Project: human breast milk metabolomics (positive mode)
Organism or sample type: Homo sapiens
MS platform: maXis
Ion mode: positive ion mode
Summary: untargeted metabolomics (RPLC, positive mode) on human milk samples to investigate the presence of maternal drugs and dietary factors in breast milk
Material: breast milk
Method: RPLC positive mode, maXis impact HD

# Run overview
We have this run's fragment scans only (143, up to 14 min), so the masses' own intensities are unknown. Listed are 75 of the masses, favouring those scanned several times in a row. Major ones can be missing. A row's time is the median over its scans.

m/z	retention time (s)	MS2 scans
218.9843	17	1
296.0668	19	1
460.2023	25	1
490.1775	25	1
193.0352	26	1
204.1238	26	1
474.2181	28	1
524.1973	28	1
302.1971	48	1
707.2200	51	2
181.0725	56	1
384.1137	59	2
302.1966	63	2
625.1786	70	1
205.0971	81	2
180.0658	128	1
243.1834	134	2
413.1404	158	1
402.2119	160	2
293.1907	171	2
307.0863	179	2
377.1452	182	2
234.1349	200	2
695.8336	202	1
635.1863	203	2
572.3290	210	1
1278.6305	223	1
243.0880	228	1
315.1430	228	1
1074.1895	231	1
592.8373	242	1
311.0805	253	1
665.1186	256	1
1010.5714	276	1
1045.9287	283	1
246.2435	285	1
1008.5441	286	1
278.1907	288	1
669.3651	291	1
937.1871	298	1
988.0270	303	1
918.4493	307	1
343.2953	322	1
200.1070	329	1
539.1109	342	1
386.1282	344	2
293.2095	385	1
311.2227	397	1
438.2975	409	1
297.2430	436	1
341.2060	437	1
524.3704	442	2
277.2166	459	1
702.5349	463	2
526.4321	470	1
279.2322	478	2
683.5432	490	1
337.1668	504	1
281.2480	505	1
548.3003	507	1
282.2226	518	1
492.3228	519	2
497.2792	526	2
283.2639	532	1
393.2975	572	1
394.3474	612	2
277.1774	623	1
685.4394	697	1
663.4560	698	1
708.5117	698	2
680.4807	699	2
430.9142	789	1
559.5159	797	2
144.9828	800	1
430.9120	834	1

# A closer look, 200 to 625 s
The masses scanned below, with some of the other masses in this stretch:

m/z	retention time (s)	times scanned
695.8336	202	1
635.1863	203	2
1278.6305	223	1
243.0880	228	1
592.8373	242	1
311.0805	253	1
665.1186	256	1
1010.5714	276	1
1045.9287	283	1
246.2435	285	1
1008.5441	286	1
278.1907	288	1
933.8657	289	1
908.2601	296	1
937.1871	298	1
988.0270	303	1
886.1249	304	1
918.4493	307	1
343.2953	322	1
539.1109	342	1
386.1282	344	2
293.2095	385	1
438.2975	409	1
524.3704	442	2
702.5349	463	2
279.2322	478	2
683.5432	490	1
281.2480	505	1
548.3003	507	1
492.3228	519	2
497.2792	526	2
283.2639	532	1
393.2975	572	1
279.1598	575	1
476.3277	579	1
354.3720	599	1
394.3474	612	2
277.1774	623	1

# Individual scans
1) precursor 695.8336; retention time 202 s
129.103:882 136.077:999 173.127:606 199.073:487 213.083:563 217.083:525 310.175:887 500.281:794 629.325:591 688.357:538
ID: No confident formula. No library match.

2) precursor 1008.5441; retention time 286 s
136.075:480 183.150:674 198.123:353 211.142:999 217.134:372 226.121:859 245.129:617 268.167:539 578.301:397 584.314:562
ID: No confident formula. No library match.

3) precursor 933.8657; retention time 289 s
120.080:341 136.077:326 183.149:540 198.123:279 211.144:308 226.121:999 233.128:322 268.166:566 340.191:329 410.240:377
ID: Tentative composition C59H114NO6+. What was isolated is the M+1 isotope of that ion.

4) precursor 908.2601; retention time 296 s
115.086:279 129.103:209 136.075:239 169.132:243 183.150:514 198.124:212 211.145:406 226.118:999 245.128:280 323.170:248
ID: By mass alone: 115.086 C5H11N2O+. No confident formula. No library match.

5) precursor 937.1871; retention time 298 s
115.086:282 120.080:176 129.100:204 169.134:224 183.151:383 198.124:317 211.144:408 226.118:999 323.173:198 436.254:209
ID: By mass alone: 115.086 C5H11N2O+. No confident formula. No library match.

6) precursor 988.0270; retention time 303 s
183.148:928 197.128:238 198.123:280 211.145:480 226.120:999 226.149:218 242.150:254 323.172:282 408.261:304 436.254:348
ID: No confident formula. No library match.

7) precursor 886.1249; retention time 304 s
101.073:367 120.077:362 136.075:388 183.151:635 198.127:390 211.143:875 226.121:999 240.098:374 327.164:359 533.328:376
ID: By mass alone: 101.073 C4H9N2O+. No confident formula. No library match.

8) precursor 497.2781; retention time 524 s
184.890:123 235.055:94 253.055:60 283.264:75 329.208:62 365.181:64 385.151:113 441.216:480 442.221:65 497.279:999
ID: Composition C28H43NaO4P+; not identified further. Another ion of the same compound would help confirm this.

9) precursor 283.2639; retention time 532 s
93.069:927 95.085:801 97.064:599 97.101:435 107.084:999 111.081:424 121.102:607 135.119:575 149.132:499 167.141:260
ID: Ion C18H35O2+, likely [M+H]+ of C18H34O2; structure open.
Peaks:
93.069 C7H9+
95.085 C7H11+ loss of C11H24O2
97.064 C6H9O+ loss of C12H26O
97.101 C7H13+ loss of C11H22O2
107.084 C8H11+
111.081 C7H11O+ loss of C11H24O
121.102 C9H13+
149.132 C11H17+

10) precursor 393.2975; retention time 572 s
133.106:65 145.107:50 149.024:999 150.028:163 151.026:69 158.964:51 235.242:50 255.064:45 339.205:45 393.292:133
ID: Tentative composition C22H42NaO4+. This spectrum alone may not be enough to confirm it.

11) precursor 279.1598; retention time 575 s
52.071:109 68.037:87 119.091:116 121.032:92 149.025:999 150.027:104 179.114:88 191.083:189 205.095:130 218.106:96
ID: [M+H]+ of C16H22O4; a weak lead is Dibutyl phthalate, CCCCOC(=O)c1ccccc1C(=O)OCCCC or something close to it.
Peaks:
149.025 C8H5O3+ loss of C8H18O
Chance of each structure for C16H22O4 [M+H]+:
Dibutyl phthalate, CCCCOC(=O)c1ccccc1C(=O)OCCCC (13%)
2-O-butan-2-yl 1-O-butyl benzene-1,2-dicarboxylate, CCCCOC(=O)c1ccccc1C(=O)OC(C)CC (5%)
Butyl isobutyl phthalate, CCCCOC(=O)c1ccccc1C(=O)OCC(C)C (4%)
something else (78%)

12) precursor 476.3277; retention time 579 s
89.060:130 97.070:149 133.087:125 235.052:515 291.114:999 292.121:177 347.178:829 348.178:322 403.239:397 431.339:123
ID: Tentative composition C30H42N3O2+.
Peaks:
291.114 C18H15N2O2+ loss of C12H27N
347.178 C22H23N2O2+ loss of C8H19N
403.239 C26H31N2O2+ loss of C4H11N

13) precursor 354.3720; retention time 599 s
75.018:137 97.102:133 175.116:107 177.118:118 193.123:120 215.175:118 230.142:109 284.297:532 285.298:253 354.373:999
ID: Tentative composition C23H48NO+. A better scan would help confirm this.

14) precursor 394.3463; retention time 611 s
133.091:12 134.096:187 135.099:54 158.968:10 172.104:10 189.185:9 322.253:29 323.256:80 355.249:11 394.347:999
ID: [M+H]+ of C28H43N; a weak lead is DODPA, CC(C)(C)CC(C)(C)c1ccc(Nc2ccc(C(C)(C)CC(C)(C)C)cc2)cc1 or something close to it. A better scan would help confirm this.
Peaks:
134.096 C9H12N+
322.253 C23H32N+ loss of C5H12
394.347 C28H44N+ (precursor)
Chance of each structure for C28H43N [M+H]+:
DODPA, CC(C)(C)CC(C)(C)c1ccc(Nc2ccc(C(C)(C)CC(C)(C)C)cc2)cc1 (43%)
CCC(C)CC(C)(C)c1ccc(Nc2ccc(C(C)(C)CC(C)(C)C)cc2)cc1 (4%)
something else (53%)

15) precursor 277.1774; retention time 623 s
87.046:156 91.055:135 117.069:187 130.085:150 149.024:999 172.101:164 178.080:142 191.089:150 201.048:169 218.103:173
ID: Tentative composition C15H26NaO3+. Some main peaks are unassigned, so the spectrum may be mixed.

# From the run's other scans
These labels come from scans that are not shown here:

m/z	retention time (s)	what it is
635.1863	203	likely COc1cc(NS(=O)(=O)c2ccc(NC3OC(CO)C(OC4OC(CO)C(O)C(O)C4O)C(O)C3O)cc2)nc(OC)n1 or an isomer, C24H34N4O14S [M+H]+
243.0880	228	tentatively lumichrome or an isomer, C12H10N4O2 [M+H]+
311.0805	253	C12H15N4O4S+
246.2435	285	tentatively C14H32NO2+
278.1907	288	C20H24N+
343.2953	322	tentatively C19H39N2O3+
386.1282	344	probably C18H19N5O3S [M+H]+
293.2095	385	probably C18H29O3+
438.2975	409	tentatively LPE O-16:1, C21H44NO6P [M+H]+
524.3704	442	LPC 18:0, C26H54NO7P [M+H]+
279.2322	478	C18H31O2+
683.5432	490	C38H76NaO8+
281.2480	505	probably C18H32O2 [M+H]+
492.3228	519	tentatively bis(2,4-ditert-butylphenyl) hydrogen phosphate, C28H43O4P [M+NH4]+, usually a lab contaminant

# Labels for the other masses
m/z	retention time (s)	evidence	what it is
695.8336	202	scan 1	unknown
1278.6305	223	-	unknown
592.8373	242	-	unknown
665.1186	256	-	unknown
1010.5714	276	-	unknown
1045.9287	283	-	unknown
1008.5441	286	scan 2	unknown
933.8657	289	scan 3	perhaps an isotope peak of C59H114NO6+
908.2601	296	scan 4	unknown
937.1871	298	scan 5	unknown
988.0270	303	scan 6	unknown
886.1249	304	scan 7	unknown
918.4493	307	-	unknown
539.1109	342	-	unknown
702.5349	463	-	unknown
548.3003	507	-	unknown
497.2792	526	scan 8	probably C28H43NaO4P+
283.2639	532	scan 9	probably C18H34O2 [M+H]+
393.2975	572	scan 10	tentatively C22H42NaO4+
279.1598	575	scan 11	tentatively Dibutyl phthalate or an isomer, C16H22O4 [M+H]+, usually a lab contaminant
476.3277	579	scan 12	tentatively C30H42N3O2+
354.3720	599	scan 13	tentatively C23H48NO+
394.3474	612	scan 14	tentatively DODPA or an isomer, C28H43N [M+H]+, usually a lab contaminant
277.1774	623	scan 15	tentatively C15H26NaO3+ (the spectrum may be mixed)